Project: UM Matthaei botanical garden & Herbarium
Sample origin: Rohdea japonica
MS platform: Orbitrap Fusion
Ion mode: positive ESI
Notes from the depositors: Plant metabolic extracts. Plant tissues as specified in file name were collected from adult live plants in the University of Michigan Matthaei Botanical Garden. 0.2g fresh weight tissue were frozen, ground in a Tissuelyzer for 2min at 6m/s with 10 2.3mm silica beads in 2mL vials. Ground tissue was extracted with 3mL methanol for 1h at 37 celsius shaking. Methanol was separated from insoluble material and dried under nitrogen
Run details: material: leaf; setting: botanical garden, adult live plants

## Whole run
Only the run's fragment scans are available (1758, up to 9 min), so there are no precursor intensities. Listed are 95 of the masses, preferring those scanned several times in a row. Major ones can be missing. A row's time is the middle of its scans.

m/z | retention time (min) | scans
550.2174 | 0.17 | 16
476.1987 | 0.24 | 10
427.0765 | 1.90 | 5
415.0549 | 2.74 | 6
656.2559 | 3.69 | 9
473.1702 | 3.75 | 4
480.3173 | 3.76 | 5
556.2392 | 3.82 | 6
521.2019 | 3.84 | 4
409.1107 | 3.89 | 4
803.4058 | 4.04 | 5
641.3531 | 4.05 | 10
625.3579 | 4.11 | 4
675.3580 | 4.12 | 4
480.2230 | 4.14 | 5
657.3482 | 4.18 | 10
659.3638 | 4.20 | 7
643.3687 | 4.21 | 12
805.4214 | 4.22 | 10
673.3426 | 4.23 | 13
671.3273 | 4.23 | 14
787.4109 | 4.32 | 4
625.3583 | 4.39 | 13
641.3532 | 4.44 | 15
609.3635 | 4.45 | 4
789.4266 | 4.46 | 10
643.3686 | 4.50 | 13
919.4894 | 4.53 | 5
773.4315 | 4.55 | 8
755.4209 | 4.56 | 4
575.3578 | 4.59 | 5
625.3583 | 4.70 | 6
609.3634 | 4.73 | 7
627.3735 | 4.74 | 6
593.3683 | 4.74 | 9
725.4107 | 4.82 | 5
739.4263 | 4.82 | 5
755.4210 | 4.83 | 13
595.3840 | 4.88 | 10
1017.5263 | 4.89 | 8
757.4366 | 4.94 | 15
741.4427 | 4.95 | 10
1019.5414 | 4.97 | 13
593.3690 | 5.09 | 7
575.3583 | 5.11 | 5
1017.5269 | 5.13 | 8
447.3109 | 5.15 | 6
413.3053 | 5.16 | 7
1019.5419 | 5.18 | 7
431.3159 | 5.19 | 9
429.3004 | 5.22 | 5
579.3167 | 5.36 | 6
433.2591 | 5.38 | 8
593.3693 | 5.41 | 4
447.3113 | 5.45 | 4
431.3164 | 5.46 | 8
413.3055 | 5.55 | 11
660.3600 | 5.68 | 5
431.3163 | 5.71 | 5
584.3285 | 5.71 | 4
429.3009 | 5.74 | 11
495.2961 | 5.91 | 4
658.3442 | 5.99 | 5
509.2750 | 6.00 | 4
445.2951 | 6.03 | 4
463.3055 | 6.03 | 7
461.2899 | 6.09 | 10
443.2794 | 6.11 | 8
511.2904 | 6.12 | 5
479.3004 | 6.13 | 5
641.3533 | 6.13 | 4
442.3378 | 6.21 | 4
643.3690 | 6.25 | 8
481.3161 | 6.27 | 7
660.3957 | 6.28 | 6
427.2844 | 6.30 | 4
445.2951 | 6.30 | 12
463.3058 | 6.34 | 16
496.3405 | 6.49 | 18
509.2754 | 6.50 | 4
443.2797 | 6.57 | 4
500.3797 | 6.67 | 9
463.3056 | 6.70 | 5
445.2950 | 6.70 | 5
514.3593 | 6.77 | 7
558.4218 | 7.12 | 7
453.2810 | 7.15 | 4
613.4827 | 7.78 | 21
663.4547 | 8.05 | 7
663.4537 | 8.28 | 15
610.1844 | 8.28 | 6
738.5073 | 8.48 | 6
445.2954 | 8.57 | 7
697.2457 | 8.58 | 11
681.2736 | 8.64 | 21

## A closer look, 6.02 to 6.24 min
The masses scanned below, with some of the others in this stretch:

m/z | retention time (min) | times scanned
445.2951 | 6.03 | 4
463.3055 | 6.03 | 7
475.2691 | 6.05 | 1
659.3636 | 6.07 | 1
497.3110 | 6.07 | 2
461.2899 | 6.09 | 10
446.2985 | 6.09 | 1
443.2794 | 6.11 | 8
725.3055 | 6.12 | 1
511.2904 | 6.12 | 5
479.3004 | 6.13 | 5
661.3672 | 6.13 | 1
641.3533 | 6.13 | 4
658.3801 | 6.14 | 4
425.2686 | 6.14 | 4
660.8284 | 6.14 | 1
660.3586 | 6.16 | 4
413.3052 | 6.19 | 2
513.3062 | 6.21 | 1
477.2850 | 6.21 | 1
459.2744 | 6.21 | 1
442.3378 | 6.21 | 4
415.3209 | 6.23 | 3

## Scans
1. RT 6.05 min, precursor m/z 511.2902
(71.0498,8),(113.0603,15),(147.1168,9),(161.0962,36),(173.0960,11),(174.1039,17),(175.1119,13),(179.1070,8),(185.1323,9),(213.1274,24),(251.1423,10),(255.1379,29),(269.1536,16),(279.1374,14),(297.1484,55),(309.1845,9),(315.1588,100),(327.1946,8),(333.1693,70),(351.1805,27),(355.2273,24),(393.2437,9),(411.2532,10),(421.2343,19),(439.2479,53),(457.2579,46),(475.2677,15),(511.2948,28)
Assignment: Best ion formula, uncertain: C27H43O9+. (p = 0.88). Likely class: Steroids and steroid derivatives.
Peak formulas, by exact mass: m/z 511.2948 C27H43O9+ precursor; m/z 457.2579 C27H37O6+ loss of 3 H2O; m/z 439.2479 C27H35O5+; m/z 411.2532 C26H35O4+; m/z 393.2437 C26H33O3+; m/z 351.1805 C19H27O6+; m/z 333.1693 C19H25O5+; m/z 279.1374 C19H19O2+; m/z 269.1536 C18H21O2+; m/z 255.1379 C17H19O2+; m/z 251.1423 C18H19O+; m/z 213.1274 C15H17O+; m/z 185.1323 C14H17+; m/z 179.1070 C11H15O2+; m/z 175.1119 C12H15O+; m/z 174.1039 C12H14O+•; m/z 173.0960 C12H13O+; m/z 161.0962 C11H13O+; m/z 147.1168 C11H15+; m/z 113.0603 C6H9O2+; m/z 71.0498 C4H7O+

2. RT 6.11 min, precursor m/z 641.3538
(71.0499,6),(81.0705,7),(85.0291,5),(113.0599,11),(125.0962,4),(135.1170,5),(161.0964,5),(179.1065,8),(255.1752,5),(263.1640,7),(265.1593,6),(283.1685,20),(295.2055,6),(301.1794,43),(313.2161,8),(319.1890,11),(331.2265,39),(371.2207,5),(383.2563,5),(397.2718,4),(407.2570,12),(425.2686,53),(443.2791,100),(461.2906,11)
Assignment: C33H53O12+; most likely C33H52O12 as [M+H]+. No structure assigned. (p = 0.82). Likely class: Steroids and steroid derivatives.
Peak formulas, by exact mass: m/z 461.2906 C27H41O6+; m/z 443.2791 C27H39O5+; m/z 331.2265 C21H31O3+; m/z 313.2161 C21H29O2+; m/z 301.1794 C19H25O3+; m/z 295.2055 C21H27O+; m/z 283.1685 C19H23O2+; m/z 265.1593 C19H21O+; m/z 263.1640 C16H23O3+; m/z 255.1752 C18H23O+; m/z 179.1065 C11H15O2+; m/z 161.0964 C11H13O+; m/z 135.1170 C10H15+; m/z 125.0962 C8H13O+; m/z 113.0599 C6H9O2+; m/z 85.0291 C4H5O2+; m/z 81.0705 C6H9+; m/z 71.0499 C4H7O+

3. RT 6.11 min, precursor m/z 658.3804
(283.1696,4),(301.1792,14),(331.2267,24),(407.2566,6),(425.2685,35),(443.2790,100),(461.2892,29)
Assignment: Elutes with scan 2, and together they fit one molecule, C33H52O12, as [M+H]+ there and [M+NH4]+ here. The ion is then C33H56NO12+.

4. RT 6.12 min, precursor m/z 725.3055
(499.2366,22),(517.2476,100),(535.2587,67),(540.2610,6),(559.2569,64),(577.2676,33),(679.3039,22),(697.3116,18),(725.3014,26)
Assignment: Mass differences fit CO to 697.3116. Formula candidates: C39H46N2NaO10+, score 0.61; C41H45N2O10+, score 0.08. Top candidate: [M+Na]+ of C39H46N2O10. If C39H46N2NaO10+: fragments: 697.3116 C38H46N2NaO9+, 577.2676 C34H38N2NaO5+, 559.2569 C34H36N2NaO4+, 540.2610 C30H38NO8+, 535.2587 C34H35N2O4+, 499.2366 C32H32N2NaO2+. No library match.

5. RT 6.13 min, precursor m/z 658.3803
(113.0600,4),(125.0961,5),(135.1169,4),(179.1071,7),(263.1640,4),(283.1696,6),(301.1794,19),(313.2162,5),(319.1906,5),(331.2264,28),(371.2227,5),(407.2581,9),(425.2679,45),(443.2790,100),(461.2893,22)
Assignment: Elutes with scan 2, and together they fit one molecule, C33H52O12, as [M+H]+ there and [M+NH4]+ here. So this ion is probably C33H56NO12+.

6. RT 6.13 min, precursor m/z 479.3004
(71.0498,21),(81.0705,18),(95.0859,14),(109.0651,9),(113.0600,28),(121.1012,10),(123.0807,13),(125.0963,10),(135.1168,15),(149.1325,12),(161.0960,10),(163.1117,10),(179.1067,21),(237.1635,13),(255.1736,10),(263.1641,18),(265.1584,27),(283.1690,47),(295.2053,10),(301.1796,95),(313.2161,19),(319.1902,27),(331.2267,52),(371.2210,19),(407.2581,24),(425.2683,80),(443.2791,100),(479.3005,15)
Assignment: Composition C27H43O7+; not identified further. (p = 1.00). Likely class: Steroids and steroid derivatives.
Peak formulas, by exact mass: m/z 479.3005 C27H43O7+ precursor; m/z 443.2791 C27H39O5+ loss of 2 H2O; m/z 425.2683 C27H37O4+ loss of 3 H2O; m/z 407.2581 C27H35O3+; m/z 331.2267 C21H31O3+; m/z 319.1902 C19H27O4+; m/z 313.2161 C21H29O2+; m/z 301.1796 C19H25O3+; m/z 263.1641 C16H23O3+; m/z 255.1736 C18H23O+; m/z 237.1635 C18H21+; m/z 179.1067 C11H15O2+; m/z 163.1117 C11H15O+; m/z 161.0960 C11H13O+; m/z 149.1325 C11H17+; m/z 135.1168 C10H15+; m/z 125.0963 C8H13O+; m/z 123.0807 C8H11O+; m/z 121.1012 C9H13+; m/z 113.0600 C6H9O2+; m/z 109.0651 C7H9O+; m/z 95.0859 C7H11+; m/z 81.0705 C6H9+; m/z 71.0498 C4H7O+

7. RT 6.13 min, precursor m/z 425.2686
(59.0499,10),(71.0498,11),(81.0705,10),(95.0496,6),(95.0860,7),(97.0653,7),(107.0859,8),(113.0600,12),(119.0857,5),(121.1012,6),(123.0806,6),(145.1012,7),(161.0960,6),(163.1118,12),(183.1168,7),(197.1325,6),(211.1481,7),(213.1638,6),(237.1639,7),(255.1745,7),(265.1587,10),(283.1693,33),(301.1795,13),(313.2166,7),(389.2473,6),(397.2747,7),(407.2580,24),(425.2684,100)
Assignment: Composition C27H37O4+; not identified further. May be an in-source fragment. (p = 1.00).
Peak formulas, by exact mass: m/z 425.2684 C27H37O4+ precursor; m/z 407.2580 C27H35O3+ loss of H2O; m/z 397.2747 C26H37O3+ loss of CO; m/z 389.2473 C27H33O2+ loss of 2 H2O; m/z 313.2166 C21H29O2+; m/z 301.1795 C19H25O3+; m/z 283.1693 C19H23O2+; m/z 265.1587 C19H21O+; m/z 255.1745 C18H23O+; m/z 237.1639 C18H21+; m/z 213.1638 C16H21+; m/z 211.1481 C16H19+; m/z 197.1325 C15H17+; m/z 183.1168 C14H15+; m/z 163.1118 C11H15O+; m/z 161.0960 C11H13O+; m/z 145.1012 C11H13+; m/z 123.0806 C8H11O+; m/z 121.1012 C9H13+; m/z 119.0857 C9H11+; m/z 113.0600 C6H9O2+; m/z 107.0859 C8H11+; m/z 97.0653 C6H9O+; m/z 95.0860 C7H11+; m/z 95.0496 C6H7O+; m/z 81.0705 C6H9+; m/z 71.0498 C4H7O+; m/z 59.0499 C3H7O+

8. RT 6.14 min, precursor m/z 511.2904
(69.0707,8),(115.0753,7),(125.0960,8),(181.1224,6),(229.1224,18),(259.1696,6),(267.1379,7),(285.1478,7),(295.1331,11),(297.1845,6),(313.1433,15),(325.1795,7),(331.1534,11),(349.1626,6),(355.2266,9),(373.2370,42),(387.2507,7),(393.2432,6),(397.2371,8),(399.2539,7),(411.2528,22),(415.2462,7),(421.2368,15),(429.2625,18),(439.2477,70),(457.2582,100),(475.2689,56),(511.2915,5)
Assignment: Composition C27H43O9+; not identified further. (p = 1.00).
Peak formulas, by exact mass: m/z 511.2915 C27H43O9+ precursor; m/z 475.2689 C27H39O7+ loss of 2 H2O; m/z 457.2582 C27H37O6+ loss of 3 H2O; m/z 439.2477 C27H35O5+; m/z 421.2368 C27H33O4+; m/z 411.2528 C26H35O4+; m/z 399.2539 C25H35O4+; m/z 397.2371 C25H33O4+; m/z 393.2432 C26H33O3+; m/z 373.2370 C23H33O4+; m/z 267.1379 C18H19O2+; m/z 259.1696 C17H23O2+; m/z 229.1224 C15H17O2+; m/z 181.1224 C11H17O2+; m/z 125.0960 C8H13O+; m/z 115.0753 C6H11O2+; m/z 69.0707 C5H9+

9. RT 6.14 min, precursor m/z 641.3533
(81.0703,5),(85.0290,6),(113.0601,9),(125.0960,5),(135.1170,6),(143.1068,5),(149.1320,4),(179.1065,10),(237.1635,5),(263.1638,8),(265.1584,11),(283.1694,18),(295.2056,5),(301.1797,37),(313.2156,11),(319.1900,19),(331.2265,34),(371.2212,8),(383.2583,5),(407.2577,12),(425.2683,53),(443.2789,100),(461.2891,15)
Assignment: C33H53O12+; most likely C33H52O12 as [M+H]+. No structure assigned. (p = 0.82). Likely class: Steroids and steroid derivatives.
Peak formulas, by exact mass: m/z 461.2891 C27H41O6+; m/z 443.2789 C27H39O5+; m/z 383.2583 C25H35O3+; m/z 371.2212 C23H31O4+; m/z 331.2265 C21H31O3+; m/z 319.1900 C19H27O4+; m/z 313.2156 C21H29O2+; m/z 301.1797 C19H25O3+; m/z 295.2056 C21H27O+; m/z 283.1694 C19H23O2+; m/z 265.1584 C19H21O+; m/z 263.1638 C16H23O3+; m/z 237.1635 C18H21+; m/z 179.1065 C11H15O2+; m/z 149.1320 C11H17+; m/z 143.1068 C8H15O2+; m/z 135.1170 C10H15+; m/z 125.0960 C8H13O+; m/z 113.0601 C6H9O2+; m/z 85.0290 C4H5O2+; m/z 81.0703 C6H9+

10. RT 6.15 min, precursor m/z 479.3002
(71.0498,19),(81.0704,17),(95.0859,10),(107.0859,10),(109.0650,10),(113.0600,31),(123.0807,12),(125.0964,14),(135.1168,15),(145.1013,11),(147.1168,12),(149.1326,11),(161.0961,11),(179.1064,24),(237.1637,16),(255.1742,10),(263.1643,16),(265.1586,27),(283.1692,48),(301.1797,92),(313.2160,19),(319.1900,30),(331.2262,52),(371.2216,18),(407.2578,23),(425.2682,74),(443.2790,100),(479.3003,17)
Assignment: C27H43O7+; most likely C27H42O7 as [M+H]+. No structure assigned. (p = 0.81). Likely class: Steroids and steroid derivatives.
Peak formulas, by exact mass: m/z 479.3003 C27H43O7+ precursor; m/z 443.2790 C27H39O5+ loss of 2 H2O; m/z 425.2682 C27H37O4+ loss of 3 H2O; m/z 407.2578 C27H35O3+; m/z 331.2262 C21H31O3+; m/z 319.1900 C19H27O4+; m/z 313.2160 C21H29O2+; m/z 301.1797 C19H25O3+; m/z 263.1643 C16H23O3+; m/z 255.1742 C18H23O+; m/z 237.1637 C18H21+; m/z 179.1064 C11H15O2+; m/z 161.0961 C11H13O+; m/z 149.1326 C11H17+; m/z 147.1168 C11H15+; m/z 145.1013 C11H13+; m/z 135.1168 C10H15+; m/z 125.0964 C8H13O+; m/z 123.0807 C8H11O+; m/z 113.0600 C6H9O2+; m/z 109.0650 C7H9O+; m/z 107.0859 C8H11+; m/z 95.0859 C7H11+; m/z 81.0704 C6H9+; m/z 71.0498 C4H7O+

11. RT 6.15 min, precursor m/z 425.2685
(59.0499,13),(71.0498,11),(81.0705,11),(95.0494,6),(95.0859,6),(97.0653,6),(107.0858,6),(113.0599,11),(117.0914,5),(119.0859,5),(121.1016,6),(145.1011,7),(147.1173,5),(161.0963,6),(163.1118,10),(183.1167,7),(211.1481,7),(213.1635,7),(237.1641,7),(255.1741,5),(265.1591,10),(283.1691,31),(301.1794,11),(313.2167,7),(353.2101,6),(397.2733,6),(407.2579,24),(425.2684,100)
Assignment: Composition C27H37O4+; not identified further. May be an in-source fragment. (p = 1.00).
Peak formulas, by exact mass: m/z 425.2684 C27H37O4+ precursor; m/z 407.2579 C27H35O3+ loss of H2O; m/z 397.2733 C26H37O3+ loss of CO; m/z 313.2167 C21H29O2+; m/z 301.1794 C19H25O3+; m/z 283.1691 C19H23O2+; m/z 265.1591 C19H21O+; m/z 255.1741 C18H23O+; m/z 237.1641 C18H21+; m/z 213.1635 C16H21+; m/z 211.1481 C16H19+; m/z 183.1167 C14H15+; m/z 163.1118 C11H15O+; m/z 161.0963 C11H13O+; m/z 147.1173 C11H15+; m/z 145.1011 C11H13+; m/z 121.1016 C9H13+; m/z 119.0859 C9H11+; m/z 117.0914 C6H13O2+; m/z 113.0599 C6H9O2+; m/z 107.0858 C8H11+; m/z 97.0653 C6H9O+; m/z 95.0859 C7H11+; m/z 95.0494 C6H7O+; m/z 81.0705 C6H9+; m/z 71.0498 C4H7O+; m/z 59.0499 C3H7O+

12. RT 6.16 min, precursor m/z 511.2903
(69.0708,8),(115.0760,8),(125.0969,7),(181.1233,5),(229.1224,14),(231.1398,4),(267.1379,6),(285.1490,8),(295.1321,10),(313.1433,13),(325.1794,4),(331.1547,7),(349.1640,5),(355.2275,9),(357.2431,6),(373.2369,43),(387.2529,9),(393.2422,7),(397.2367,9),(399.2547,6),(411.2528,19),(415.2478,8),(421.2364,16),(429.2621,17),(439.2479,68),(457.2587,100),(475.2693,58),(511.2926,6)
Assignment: Composition C27H43O9+; not identified further. (p = 1.00).
Peak formulas, by exact mass: m/z 511.2926 C27H43O9+ precursor; m/z 475.2693 C27H39O7+ loss of 2 H2O; m/z 457.2587 C27H37O6+ loss of 3 H2O; m/z 439.2479 C27H35O5+; m/z 421.2364 C27H33O4+; m/z 415.2478 C25H35O5+; m/z 411.2528 C26H35O4+; m/z 397.2367 C25H33O4+; m/z 393.2422 C26H33O3+; m/z 387.2529 C24H35O4+; m/z 373.2369 C23H33O4+; m/z 357.2431 C23H33O3+; m/z 349.1640 C19H25O6+; m/z 267.1379 C18H19O2+; m/z 229.1224 C15H17O2+; m/z 181.1233 C11H17O2+; m/z 125.0969 C8H13O+; m/z 115.0760 C6H11O2+; m/z 69.0708 C5H9+

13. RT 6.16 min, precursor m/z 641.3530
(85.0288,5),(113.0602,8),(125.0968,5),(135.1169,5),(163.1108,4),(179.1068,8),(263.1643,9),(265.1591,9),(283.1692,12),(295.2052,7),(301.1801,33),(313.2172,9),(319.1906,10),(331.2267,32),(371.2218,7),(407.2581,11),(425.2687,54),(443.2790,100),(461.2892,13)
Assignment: C33H53O12+; most likely C33H52O12 as [M+H]+. No structure assigned. (p = 0.82). Likely class: Steroids and steroid derivatives.
Peak formulas, by exact mass: m/z 461.2892 C27H41O6+; m/z 443.2790 C27H39O5+; m/z 371.2218 C23H31O4+; m/z 331.2267 C21H31O3+; m/z 319.1906 C19H27O4+; m/z 313.2172 C21H29O2+; m/z 301.1801 C19H25O3+; m/z 295.2052 C21H27O+; m/z 283.1692 C19H23O2+; m/z 265.1591 C19H21O+; m/z 263.1643 C16H23O3+; m/z 179.1068 C11H15O2+; m/z 135.1169 C10H15+; m/z 125.0968 C8H13O+; m/z 113.0602 C6H9O2+; m/z 85.0288 C4H5O2+

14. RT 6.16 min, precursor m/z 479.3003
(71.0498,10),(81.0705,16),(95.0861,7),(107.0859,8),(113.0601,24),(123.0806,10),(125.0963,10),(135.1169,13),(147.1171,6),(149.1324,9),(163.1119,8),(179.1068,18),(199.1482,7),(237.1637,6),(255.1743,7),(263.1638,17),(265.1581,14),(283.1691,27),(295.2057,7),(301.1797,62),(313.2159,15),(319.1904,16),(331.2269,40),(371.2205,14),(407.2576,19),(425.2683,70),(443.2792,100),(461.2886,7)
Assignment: C27H43O7+; most likely C27H42O7 as [M+H]+. No structure assigned. (p = 0.81). Likely class: Steroids and steroid derivatives.
Peak formulas, by exact mass: m/z 443.2792 C27H39O5+ loss of 2 H2O; m/z 425.2683 C27H37O4+ loss of 3 H2O; m/z 407.2576 C27H35O3+; m/z 331.2269 C21H31O3+; m/z 319.1904 C19H27O4+; m/z 313.2159 C21H29O2+; m/z 301.1797 C19H25O3+; m/z 263.1638 C16H23O3+; m/z 255.1743 C18H23O+; m/z 237.1637 C18H21+; m/z 199.1482 C15H19+; m/z 179.1068 C11H15O2+; m/z 163.1119 C11H15O+; m/z 149.1324 C11H17+; m/z 147.1171 C11H15+; m/z 135.1169 C10H15+; m/z 125.0963 C8H13O+; m/z 123.0806 C8H11O+; m/z 113.0601 C6H9O2+; m/z 107.0859 C8H11+; m/z 95.0861 C7H11+; m/z 81.0705 C6H9+; m/z 71.0498 C4H7O+

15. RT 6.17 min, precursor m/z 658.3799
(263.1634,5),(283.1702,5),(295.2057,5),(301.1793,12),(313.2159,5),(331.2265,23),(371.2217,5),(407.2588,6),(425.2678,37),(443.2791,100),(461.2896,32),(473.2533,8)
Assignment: Appears at about the same time as scan 2, and the two masses fit one molecule, C33H52O12, as [M+H]+ there and [M+NH4]+ here. That would make the ion C33H56NO12+.

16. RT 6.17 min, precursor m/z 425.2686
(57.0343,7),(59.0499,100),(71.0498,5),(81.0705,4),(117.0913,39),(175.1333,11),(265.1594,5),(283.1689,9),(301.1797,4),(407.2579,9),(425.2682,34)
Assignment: Best ion formula, uncertain: C27H37O4+. May be an in-source fragment. (p = 0.82).
Peak formulas, by exact mass: m/z 425.2682 C27H37O4+ precursor; m/z 407.2579 C27H35O3+ loss of H2O; m/z 301.1797 C19H25O3+; m/z 283.1689 C19H23O2+; m/z 265.1594 C19H21O+; m/z 175.1333 C9H19O3+; m/z 117.0913 C6H13O2+; m/z 81.0705 C6H9+; m/z 71.0498 C4H7O+; m/z 59.0499 C3H7O+; m/z 57.0343 C3H5O+

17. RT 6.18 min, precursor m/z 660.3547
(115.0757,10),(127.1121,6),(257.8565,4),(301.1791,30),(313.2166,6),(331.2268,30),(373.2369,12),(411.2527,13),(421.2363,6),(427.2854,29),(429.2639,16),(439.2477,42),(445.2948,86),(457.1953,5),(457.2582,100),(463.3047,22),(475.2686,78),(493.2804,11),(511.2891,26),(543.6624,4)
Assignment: By mass alone: 127.1121 C8H15O+, 115.0757 C6H11O2+. Formula candidates: C39H50NO8+, score 0.21. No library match.

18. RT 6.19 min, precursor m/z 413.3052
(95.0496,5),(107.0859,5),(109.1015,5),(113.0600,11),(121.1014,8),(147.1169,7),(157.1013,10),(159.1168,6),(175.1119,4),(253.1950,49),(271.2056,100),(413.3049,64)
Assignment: Composition C27H41O3+; not identified further. (p = 0.99). Likely class: Steroids and steroid derivatives.
Peak formulas, by exact mass: m/z 413.3049 C27H41O3+ precursor; m/z 271.2056 C19H27O+; m/z 253.1950 C19H25+; m/z 175.1119 C12H15O+; m/z 159.1168 C12H15+; m/z 157.1013 C12H13+; m/z 147.1169 C11H15+; m/z 121.1014 C9H13+; m/z 113.0600 C6H9O2+; m/z 109.1015 C8H13+; m/z 107.0859 C8H11+; m/z 95.0496 C6H7O+

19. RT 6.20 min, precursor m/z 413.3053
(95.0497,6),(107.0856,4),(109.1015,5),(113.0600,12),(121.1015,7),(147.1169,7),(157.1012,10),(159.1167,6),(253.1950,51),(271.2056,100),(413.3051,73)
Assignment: Composition C27H41O3+; not identified further. (p = 0.99). Likely class: Steroids and steroid derivatives.
Peak formulas, by exact mass: m/z 413.3051 C27H41O3+ precursor; m/z 271.2056 C19H27O+; m/z 253.1950 C19H25+; m/z 159.1167 C12H15+; m/z 157.1012 C12H13+; m/z 147.1169 C11H15+; m/z 121.1015 C9H13+; m/z 113.0600 C6H9O2+; m/z 109.1015 C8H13+; m/z 107.0856 C8H11+; m/z 95.0497 C6H7O+

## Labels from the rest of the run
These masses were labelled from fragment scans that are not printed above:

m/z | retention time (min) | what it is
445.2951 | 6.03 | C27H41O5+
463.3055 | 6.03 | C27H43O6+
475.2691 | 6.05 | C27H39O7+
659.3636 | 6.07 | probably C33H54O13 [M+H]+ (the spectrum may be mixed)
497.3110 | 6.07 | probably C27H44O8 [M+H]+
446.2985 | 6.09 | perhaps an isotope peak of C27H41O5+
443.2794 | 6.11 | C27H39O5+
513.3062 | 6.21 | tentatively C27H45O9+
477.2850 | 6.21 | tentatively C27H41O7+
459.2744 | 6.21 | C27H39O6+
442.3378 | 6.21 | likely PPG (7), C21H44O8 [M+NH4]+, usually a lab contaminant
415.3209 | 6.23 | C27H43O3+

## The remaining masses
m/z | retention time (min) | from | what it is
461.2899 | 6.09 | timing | probably [M+H-2H2O]+ of the molecule that gives 497.3110 (C27H44O8)
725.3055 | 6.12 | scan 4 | not assigned
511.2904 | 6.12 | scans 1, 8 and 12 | tentatively C27H43O9+
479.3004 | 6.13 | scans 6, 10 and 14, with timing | probably [M+H-H2O]+ of the molecule that gives 497.3110 (C27H44O8)
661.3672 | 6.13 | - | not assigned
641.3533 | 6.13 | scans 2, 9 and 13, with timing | probably [M+H]+ of the molecule that gives 658.3801 (C33H52O12)
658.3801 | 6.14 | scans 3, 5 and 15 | probably C33H52O12 [M+NH4]+ (the spectrum may be mixed)
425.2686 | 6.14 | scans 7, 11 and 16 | C27H37O4+
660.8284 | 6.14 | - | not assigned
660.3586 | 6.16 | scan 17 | not assigned
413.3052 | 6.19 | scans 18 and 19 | C27H41O3+

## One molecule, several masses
- At 6.07 min, 3 masses probably come from one molecule, C27H44O8: 497.3110 [M+H]+, 479.3004 [M+H-H2O]+ and 461.2899 [M+H-2H2O]+.
- At 6.14 min, 2 masses probably come from one molecule, C33H52O12: 658.3801 [M+NH4]+ and 641.3533 [M+H]+.